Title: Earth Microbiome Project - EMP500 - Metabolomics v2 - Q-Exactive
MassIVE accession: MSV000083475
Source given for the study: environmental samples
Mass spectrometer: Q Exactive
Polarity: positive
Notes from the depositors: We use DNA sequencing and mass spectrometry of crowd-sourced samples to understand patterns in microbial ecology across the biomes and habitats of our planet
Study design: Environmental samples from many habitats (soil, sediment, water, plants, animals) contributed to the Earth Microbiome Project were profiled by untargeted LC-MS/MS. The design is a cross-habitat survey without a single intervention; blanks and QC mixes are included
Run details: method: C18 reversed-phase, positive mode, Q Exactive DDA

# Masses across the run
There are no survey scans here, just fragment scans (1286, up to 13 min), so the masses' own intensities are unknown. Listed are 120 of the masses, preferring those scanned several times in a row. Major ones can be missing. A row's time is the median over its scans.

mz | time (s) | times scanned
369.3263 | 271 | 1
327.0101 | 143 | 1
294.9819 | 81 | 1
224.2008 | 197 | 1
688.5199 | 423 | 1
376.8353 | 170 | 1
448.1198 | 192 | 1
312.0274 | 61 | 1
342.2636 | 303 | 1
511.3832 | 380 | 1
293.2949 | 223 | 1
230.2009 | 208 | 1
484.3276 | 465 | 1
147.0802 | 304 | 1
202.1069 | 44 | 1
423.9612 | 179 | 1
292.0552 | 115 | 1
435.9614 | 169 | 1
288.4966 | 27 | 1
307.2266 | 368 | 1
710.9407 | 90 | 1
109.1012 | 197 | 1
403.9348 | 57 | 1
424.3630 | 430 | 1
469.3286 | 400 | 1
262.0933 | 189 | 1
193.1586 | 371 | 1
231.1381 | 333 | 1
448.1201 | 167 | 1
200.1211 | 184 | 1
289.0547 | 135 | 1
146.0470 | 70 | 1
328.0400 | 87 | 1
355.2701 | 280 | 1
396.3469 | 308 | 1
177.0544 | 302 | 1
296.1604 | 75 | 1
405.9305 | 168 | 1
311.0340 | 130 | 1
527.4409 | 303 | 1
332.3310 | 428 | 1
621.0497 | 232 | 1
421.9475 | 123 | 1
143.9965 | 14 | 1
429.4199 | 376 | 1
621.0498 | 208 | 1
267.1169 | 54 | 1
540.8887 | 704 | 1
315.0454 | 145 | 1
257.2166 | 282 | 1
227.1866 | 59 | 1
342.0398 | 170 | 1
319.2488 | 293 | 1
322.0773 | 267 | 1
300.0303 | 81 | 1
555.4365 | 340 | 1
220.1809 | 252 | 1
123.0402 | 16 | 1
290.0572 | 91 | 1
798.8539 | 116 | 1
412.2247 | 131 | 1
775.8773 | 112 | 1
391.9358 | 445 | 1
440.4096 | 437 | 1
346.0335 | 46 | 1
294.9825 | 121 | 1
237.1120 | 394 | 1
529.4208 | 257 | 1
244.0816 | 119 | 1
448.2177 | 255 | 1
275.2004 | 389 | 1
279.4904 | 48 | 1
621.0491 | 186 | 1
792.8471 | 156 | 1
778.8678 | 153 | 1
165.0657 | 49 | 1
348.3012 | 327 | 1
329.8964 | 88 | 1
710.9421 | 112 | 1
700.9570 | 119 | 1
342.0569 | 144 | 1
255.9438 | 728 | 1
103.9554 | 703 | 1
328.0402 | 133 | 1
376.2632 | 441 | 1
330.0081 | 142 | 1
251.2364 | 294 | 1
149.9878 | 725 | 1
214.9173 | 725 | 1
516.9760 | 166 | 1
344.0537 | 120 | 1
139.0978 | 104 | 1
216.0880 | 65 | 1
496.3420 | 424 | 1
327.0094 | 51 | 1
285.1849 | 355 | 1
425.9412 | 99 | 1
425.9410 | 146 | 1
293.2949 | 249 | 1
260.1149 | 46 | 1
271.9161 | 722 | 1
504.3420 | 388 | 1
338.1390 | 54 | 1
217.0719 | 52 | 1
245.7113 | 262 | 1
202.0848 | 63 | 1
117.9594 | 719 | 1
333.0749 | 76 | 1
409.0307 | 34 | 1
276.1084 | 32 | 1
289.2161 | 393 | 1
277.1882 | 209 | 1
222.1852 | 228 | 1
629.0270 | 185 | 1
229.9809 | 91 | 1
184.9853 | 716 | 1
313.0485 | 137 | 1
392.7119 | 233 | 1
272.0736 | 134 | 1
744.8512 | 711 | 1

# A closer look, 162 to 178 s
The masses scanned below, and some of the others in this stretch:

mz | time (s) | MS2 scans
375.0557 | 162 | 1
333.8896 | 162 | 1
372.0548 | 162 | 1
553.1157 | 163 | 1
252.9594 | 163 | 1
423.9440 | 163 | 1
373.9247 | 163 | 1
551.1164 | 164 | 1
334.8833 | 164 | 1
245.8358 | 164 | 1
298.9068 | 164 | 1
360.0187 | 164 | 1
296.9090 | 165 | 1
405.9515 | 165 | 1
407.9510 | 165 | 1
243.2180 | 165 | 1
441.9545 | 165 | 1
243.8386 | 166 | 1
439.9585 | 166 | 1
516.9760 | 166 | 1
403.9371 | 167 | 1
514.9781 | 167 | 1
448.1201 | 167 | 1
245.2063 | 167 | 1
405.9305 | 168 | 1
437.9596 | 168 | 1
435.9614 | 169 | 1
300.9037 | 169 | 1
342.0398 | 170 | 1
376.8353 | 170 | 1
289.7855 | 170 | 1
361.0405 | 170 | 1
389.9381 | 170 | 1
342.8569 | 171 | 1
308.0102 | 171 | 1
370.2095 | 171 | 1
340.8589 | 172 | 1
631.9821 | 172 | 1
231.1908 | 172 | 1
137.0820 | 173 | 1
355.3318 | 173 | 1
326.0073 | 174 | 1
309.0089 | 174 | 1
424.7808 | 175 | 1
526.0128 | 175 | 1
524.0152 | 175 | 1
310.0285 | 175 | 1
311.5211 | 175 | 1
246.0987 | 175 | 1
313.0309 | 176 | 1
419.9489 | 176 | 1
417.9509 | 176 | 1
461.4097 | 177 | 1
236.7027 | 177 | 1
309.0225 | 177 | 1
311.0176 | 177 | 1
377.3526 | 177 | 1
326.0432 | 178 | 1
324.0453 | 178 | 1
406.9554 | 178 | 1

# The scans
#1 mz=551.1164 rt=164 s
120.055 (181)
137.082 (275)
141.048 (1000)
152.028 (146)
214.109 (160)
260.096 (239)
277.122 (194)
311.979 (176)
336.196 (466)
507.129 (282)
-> Fragments with one fitting formula: 137.082 C6H9N4+, 120.055 C6H6N3+.

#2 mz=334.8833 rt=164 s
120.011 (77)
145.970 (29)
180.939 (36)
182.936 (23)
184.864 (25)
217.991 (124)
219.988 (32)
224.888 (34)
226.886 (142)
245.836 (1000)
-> Reads as inorganic or metal-containing ion.

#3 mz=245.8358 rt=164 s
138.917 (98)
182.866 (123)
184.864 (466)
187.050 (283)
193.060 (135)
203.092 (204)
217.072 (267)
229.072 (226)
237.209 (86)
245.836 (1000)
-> No confident match or formula.

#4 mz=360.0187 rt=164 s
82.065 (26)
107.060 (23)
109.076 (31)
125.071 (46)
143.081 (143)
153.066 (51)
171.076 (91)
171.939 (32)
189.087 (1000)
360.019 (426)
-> Tentatively CC1(COC(=O)c2cc(Br)c[nH]2)NC=NC(C(=O)O)C1O or a related isomer (C12H14BrN3O5, [M+H]+). Class: Carboxylic acids and derivatives.
Candidates for C12H14BrN3O5 [M+H]+, with the chance of each: CC1(COC(=O)c2cc(Br)c[nH]2)NC=NC(C(=O)O)C1O 0.36; O=C(OCC1(CO)CC(C(=O)O)N=CN1)c1cc(Br)c[nH]1 (in silico) 0.04; other 0.60
Annotated peaks: 360.019 C12H15BrN3O5+ precursor; 189.087 C7H13N2O4+ (loss of C5H2BrNO); 171.076 C7H11N2O3+ (loss of C5H4BrNO2); 153.066 C7H9N2O2+; 143.081 C6H11N2O2+; 125.071 C6H9N2O+

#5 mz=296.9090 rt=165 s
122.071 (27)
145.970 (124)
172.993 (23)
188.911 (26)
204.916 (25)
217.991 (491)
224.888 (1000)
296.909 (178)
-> Reads as inorganic or metal-containing ion.

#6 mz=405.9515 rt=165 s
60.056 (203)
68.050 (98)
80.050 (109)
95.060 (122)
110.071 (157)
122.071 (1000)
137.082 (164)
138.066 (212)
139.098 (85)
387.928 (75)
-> Fragments with one fitting formula: 139.098 C6H11N4+, 138.066 C6H8N3O+, 137.082 C6H9N4+, 122.071 C6H8N3+, 110.071 C5H8N3+, 95.060 C5H7N2+, 80.050 C5H6N+, 68.050 C4H6N+. Commonly read as 110.071 (histidine immonium), though other structures fit.

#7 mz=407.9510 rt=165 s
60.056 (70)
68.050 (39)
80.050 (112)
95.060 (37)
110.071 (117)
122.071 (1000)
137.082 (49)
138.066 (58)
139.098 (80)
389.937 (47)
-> Tentative formulas, best first: C13H13BrCl2N3O3+, score 0.11. Fragments with one fitting formula: 139.098 C6H11N4+, 138.066 C6H8N3O+, 122.071 C6H8N3+, 110.071 C5H8N3+, 80.050 C5H6N+.

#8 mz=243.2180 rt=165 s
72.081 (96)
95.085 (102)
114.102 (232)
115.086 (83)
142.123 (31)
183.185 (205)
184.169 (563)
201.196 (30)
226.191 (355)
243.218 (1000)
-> Likely formula C12H26N4O ([M+H]+, ion C12H27N4O+).
Annotated peaks: 243.218 C12H27N4O+ precursor; 226.191 C12H24N3O+ (loss of NH3); 201.196 C11H25N2O+ (loss of CH2N2); 184.169 C11H22NO+ (loss of CH5N3); 183.185 C11H23N2+ (loss of CH4N2O); 142.123 C8H16NO+ (loss of C4H11N3); 115.086 C5H11N2O+ (loss of C7H16N2); 114.102 C5H12N3+ (loss of C7H15NO); 95.085 C7H11+ (loss of C5H16N4O); 72.081 C4H10N+ (loss of C8H17N3O)

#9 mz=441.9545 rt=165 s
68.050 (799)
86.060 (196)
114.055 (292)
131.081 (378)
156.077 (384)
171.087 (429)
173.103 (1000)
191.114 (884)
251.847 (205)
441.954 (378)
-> Fragments with one fitting formula: 173.103 C6H13N4O2+, 171.087 C6H11N4O2+, 156.077 C6H10N3O2+, 131.081 C5H11N2O2+, 114.055 C5H8NO2+, 86.060 C4H8NO+, 68.050 C4H6N+.

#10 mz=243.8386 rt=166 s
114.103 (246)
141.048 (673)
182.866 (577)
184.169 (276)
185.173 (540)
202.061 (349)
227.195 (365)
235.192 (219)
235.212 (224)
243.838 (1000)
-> No confident match or formula.

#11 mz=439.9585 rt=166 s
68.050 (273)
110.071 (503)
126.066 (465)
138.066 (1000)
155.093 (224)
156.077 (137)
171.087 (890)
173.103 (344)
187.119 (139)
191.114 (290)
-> Fragments with one fitting formula: 173.103 C6H13N4O2+, 171.087 C6H11N4O2+, 156.077 C6H10N3O2+, 155.093 C6H11N4O+, 138.066 C6H8N3O+, 126.066 C5H8N3O+, 110.071 C5H8N3+, 68.050 C4H6N+. Commonly read as 110.071 (histidine immonium), though other structures fit.

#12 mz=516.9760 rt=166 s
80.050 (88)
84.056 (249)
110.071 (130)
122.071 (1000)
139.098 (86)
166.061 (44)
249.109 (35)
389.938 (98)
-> Fragments with one fitting formula: 139.098 C6H11N4+, 122.071 C6H8N3+, 110.071 C5H8N3+, 84.056 C3H6N3+, 80.050 C5H6N+.

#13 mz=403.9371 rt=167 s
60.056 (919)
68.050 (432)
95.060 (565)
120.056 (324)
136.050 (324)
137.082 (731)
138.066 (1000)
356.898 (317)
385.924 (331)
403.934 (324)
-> Fragments with one fitting formula: 138.066 C6H8N3O+, 137.082 C6H9N4+, 120.056 C6H6N3+, 95.060 C5H7N2+, 68.050 C4H6N+.

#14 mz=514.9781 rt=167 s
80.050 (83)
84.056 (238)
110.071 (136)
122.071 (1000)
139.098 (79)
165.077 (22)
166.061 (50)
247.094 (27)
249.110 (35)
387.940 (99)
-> Fragments with one fitting formula: 139.098 C6H11N4+, 122.071 C6H8N3+, 110.071 C5H8N3+, 84.056 C3H6N3+, 80.050 C5H6N+.

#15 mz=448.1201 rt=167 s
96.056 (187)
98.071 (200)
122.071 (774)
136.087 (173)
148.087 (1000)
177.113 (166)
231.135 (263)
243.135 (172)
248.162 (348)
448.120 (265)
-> Likely formula C17H22BrN9O ([M+H]+, ion C17H23BrN9O+).
Candidates for C17H22BrN9O [M+H]+, with the chance of each: NCC1C(CNC(=O)c2cc(Br)c[nH]2)C(c2cnc(N)[nH]2)C1c1cnc(N)[nH]1 (in silico) 0.11; NCC1C(c2cnc(N)[nH]2)C(CNC(=O)c2cc(Br)c[nH]2)C1c1cnc(N)[nH]1 (in silico) 0.03; other 0.86
Annotated peaks: 448.120 C17H23BrN9O+ precursor; 248.162 C11H18N7+ (loss of C6H5BrN2O); 243.135 C12H15N6+; 231.135 C11H15N6+; 148.087 C8H10N3+; 136.087 C7H10N3+; 122.071 C6H8N3+; 98.071 C4H8N3+; 96.056 C4H6N3+

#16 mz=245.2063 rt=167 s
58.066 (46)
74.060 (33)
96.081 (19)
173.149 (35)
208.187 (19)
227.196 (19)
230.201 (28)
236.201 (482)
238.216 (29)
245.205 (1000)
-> Fragments with one fitting formula: 58.066 C3H8N+.

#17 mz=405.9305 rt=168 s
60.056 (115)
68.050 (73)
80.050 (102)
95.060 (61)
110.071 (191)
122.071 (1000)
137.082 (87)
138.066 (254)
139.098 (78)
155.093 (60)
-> Fragments with one fitting formula: 155.093 C6H11N4O+, 139.098 C6H11N4+, 138.066 C6H8N3O+, 137.082 C6H9N4+, 122.071 C6H8N3+, 110.071 C5H8N3+, 95.060 C5H7N2+, 80.050 C5H6N+, 68.050 C4H6N+. Commonly read as 110.071 (histidine immonium), though other structures fit.

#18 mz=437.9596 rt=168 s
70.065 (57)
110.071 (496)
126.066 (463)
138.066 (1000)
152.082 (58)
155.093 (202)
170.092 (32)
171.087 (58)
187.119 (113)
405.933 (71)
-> Fragments with one fitting formula: 171.087 C6H11N4O2+, 155.093 C6H11N4O+, 152.082 C7H10N3O+, 138.066 C6H8N3O+, 126.066 C5H8N3O+, 110.071 C5H8N3+, 70.065 C4H8N+. Commonly read as 110.071 (histidine immonium), though other structures fit.

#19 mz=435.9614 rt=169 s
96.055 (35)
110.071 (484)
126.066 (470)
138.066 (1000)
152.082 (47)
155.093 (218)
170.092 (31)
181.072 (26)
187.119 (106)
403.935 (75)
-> Fragments with one fitting formula: 155.093 C6H11N4O+, 138.066 C6H8N3O+, 126.066 C5H8N3O+, 110.071 C5H8N3+. Commonly read as 110.071 (histidine immonium), though other structures fit.

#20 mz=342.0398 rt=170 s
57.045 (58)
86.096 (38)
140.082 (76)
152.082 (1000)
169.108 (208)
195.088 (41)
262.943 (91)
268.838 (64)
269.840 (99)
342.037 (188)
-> Fragments with one fitting formula: 152.082 C7H10N3O+, 140.082 C6H10N3O+, 57.045 C2H5N2+.

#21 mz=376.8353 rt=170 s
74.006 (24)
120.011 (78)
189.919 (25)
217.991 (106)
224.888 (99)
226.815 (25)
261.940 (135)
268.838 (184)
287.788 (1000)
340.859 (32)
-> Reads as inorganic or metal-containing ion.

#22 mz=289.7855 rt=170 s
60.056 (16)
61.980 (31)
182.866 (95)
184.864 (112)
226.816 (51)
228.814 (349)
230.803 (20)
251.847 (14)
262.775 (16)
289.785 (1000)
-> Reads as inorganic or metal-containing ion.

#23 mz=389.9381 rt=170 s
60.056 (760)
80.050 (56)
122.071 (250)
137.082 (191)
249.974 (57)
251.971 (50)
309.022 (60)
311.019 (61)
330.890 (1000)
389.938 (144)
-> Fragments with one fitting formula: 137.082 C6H9N4+, 122.071 C6H8N3+, 80.050 C5H6N+.

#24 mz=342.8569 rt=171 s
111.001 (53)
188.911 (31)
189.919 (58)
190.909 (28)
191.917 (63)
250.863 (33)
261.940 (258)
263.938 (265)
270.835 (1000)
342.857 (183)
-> Reads as inorganic or metal-containing ion.

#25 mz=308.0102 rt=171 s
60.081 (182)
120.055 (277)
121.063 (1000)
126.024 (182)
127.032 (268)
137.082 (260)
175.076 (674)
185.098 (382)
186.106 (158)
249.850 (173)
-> Fragments with one fitting formula: 60.081 C3H10N+.

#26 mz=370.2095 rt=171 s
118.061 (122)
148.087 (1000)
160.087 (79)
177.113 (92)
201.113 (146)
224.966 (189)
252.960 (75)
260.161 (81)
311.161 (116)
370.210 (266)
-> Likely formula C17H23N9O ([M+H]+, ion C17H24N9O+).
Annotated peaks: 370.210 C17H24N9O+ precursor; 311.161 C16H19N6O+ (loss of CH5N3); 260.161 C12H18N7+ (loss of C5H6N2O); 201.113 C11H13N4+ (loss of C6H11N5O); 160.087 C9H10N3+; 148.087 C8H10N3+

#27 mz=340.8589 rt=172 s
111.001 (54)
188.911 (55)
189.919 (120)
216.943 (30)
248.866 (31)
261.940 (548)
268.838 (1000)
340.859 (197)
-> Reads as inorganic or metal-containing ion.

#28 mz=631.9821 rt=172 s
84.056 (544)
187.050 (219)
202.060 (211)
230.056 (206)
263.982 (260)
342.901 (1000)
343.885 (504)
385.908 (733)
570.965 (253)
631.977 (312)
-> Fragments with one fitting formula: 84.056 C3H6N3+.

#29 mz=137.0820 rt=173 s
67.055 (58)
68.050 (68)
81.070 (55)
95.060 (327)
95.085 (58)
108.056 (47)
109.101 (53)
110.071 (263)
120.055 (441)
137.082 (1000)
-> The ion is C6H9N4+.
Annotated peaks: 137.082 C6H9N4+ precursor; 120.055 C6H6N3+ (loss of NH3); 110.071 C5H8N3+ (loss of HCN); 108.056 C5H6N3+ (loss of CH3N); 95.060 C5H7N2+ (loss of CH2N2); 68.050 C4H6N+ (loss of C2H3N3)

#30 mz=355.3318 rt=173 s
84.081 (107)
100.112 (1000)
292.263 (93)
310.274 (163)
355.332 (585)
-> Likely formula C21H42N2O2 ([M+H]+, ion C21H43N2O2+).
Annotated peaks: 355.332 C21H43N2O2+ precursor; 310.274 C19H36NO2+ (loss of C2H7N); 292.263 C19H34NO+; 100.112 C6H14N+; 84.081 C5H10N+

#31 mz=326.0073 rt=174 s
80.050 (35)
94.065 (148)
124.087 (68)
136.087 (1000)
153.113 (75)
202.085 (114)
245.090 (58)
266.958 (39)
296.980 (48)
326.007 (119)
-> Fragments with one fitting formula: 124.087 C6H10N3+, 94.065 C6H8N+.

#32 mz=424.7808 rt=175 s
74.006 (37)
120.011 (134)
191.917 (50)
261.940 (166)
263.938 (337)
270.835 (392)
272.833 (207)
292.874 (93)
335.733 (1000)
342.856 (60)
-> Reads as inorganic or metal-containing ion.

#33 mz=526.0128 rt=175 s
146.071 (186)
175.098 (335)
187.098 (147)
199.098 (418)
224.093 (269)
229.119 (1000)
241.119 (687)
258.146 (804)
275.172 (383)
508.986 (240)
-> Mass differences fit NH3 to 508.986. Fragments with one fitting formula: 146.071 C8H8N3+.

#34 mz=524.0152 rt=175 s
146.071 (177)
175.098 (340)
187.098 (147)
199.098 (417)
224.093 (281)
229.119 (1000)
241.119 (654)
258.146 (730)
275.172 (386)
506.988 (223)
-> Mass differences fit NH3 to 506.988. Fragments with one fitting formula: 146.071 C8H8N3+.

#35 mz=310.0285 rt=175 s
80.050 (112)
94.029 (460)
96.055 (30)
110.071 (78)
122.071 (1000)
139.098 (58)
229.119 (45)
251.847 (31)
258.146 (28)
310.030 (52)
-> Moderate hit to N-[3-(2-amino-1H-imidazol-5-yl)prop-2-enyl]-4-bromo-1H-pyrrole-2-carboxamide, Nc1nc(C=CCNC(=O)c2cc(Br)c[nH]2)c[nH]1; C11H12BrN5O as [M+H]+. The formula is firmer than the structure.
Annotated peaks: 310.030 C11H13BrN5O+ precursor; 139.098 C6H11N4+ (loss of C5H2BrNO); 122.071 C6H8N3+ (loss of C5H5BrN2O); 110.071 C5H8N3+ (loss of C6H5BrN2O); 96.055 C4H6N3+; 80.050 C5H6N+

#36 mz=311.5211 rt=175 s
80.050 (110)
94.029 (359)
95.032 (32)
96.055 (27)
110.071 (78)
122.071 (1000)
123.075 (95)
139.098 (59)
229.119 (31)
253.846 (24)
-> Fragments with one fitting formula: 110.071 C5H8N3+, 94.029 C5H4NO+, 80.050 C5H6N+.

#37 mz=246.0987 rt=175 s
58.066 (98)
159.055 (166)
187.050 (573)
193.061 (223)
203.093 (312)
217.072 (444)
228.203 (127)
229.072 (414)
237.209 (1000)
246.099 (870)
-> Likely formula C11H11N5O2 ([M+H]+, ion C11H12N5O2+).
Candidates for C11H11N5O2 [M+H]+, with the chance of each: N=C1NC(=O)C(=C2CCNC(=O)c3[nH]ccc32)N1 0.24; NC1=NC(=C2CNC(=O)c3[nH]ccc3C2)C(=O)N1 0.05; other 0.71
Annotated peaks: 246.099 C11H12N5O2+ precursor; 229.072 C11H9N4O2+ (loss of NH3); 217.072 C10H9N4O2+ (loss of CH3N); 203.093 C10H11N4O+ (loss of HNCO); 187.050 C10H7N2O2+ (loss of CH5N3); 159.055 C9H7N2O+ (loss of C2H5N3O); 58.066 C3H8N+ (loss of C8H4N4O2)

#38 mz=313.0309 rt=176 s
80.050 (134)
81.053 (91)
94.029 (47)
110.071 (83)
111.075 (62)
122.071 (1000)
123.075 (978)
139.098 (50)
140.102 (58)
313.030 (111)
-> Fragments with one fitting formula: 110.071 C5H8N3+, 80.050 C5H6N+.

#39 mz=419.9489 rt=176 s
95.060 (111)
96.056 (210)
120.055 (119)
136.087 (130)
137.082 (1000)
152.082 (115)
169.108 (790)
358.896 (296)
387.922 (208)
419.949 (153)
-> Mass differences fit CH4O to 387.922. Fragments with one fitting formula: 169.108 C7H13N4O+, 152.082 C7H10N3O+, 137.082 C6H9N4+, 136.087 C7H10N3+, 120.055 C6H6N3+, 96.056 C4H6N3+, 95.060 C5H7N2+.

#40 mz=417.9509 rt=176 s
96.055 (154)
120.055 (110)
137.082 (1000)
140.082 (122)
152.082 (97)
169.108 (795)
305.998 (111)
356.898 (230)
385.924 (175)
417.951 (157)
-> Mass differences fit CH4O to 385.924. Fragments with one fitting formula: 169.108 C7H13N4O+, 152.082 C7H10N3O+, 140.082 C6H10N3O+, 137.082 C6H9N4+, 120.055 C6H6N3+, 96.055 C4H6N3+.

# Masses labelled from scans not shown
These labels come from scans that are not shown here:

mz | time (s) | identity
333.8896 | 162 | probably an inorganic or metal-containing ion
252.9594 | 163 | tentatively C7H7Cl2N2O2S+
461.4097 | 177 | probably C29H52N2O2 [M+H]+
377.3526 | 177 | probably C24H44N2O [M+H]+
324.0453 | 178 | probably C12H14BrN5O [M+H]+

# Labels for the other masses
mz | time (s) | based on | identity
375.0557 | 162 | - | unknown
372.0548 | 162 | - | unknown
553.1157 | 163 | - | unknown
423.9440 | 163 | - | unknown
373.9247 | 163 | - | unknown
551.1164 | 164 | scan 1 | unknown
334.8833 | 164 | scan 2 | probably an inorganic or metal-containing ion
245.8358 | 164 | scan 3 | unknown
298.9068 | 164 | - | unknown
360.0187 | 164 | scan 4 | tentatively CC1(COC(=O)c2cc(Br)c[nH]2)NC=NC(C(=O)O)C1O or an isomer, C12H14BrN3O5 [M+H]+
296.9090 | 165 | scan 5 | probably an inorganic or metal-containing ion
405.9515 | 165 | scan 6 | unknown
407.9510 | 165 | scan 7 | unknown
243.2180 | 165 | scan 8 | probably C12H26N4O [M+H]+
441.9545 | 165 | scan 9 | unknown
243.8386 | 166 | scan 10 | unknown
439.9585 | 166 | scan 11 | unknown
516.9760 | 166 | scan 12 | unknown
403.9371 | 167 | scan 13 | unknown
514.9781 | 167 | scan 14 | unknown
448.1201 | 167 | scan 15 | probably C17H22BrN9O [M+H]+
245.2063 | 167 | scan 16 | unknown
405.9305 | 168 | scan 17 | unknown
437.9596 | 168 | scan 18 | unknown
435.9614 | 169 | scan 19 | unknown
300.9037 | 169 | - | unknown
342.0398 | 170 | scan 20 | unknown
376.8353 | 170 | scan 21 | probably an inorganic or metal-containing ion
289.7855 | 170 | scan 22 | probably an inorganic or metal-containing ion
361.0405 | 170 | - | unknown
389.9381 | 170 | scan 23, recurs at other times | unknown (perhaps background, or a peak's tail)
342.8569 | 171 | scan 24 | probably an inorganic or metal-containing ion
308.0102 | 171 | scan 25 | unknown
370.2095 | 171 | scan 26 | probably C17H23N9O [M+H]+
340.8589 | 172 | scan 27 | probably an inorganic or metal-containing ion
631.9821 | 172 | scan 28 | unknown
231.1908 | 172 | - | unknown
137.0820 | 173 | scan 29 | C6H9N4+
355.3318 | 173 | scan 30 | probably C21H42N2O2 [M+H]+
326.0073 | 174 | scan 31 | unknown
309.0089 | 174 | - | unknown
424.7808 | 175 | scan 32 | probably an inorganic or metal-containing ion
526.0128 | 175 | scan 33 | unknown
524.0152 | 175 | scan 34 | unknown
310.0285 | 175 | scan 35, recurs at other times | tentatively N-[3-(2-amino-1H-imidazol-5-yl)prop-2-enyl]-4-bromo-1H-pyrrole-2-carboxamide or an isomer, C11H12BrN5O [M+H]+ (perhaps background, or a peak's tail)
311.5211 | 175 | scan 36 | unknown
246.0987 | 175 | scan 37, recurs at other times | probably C11H11N5O2 [M+H]+ (perhaps background, or a peak's tail)
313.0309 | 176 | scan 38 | unknown
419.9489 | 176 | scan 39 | unknown
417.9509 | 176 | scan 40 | unknown
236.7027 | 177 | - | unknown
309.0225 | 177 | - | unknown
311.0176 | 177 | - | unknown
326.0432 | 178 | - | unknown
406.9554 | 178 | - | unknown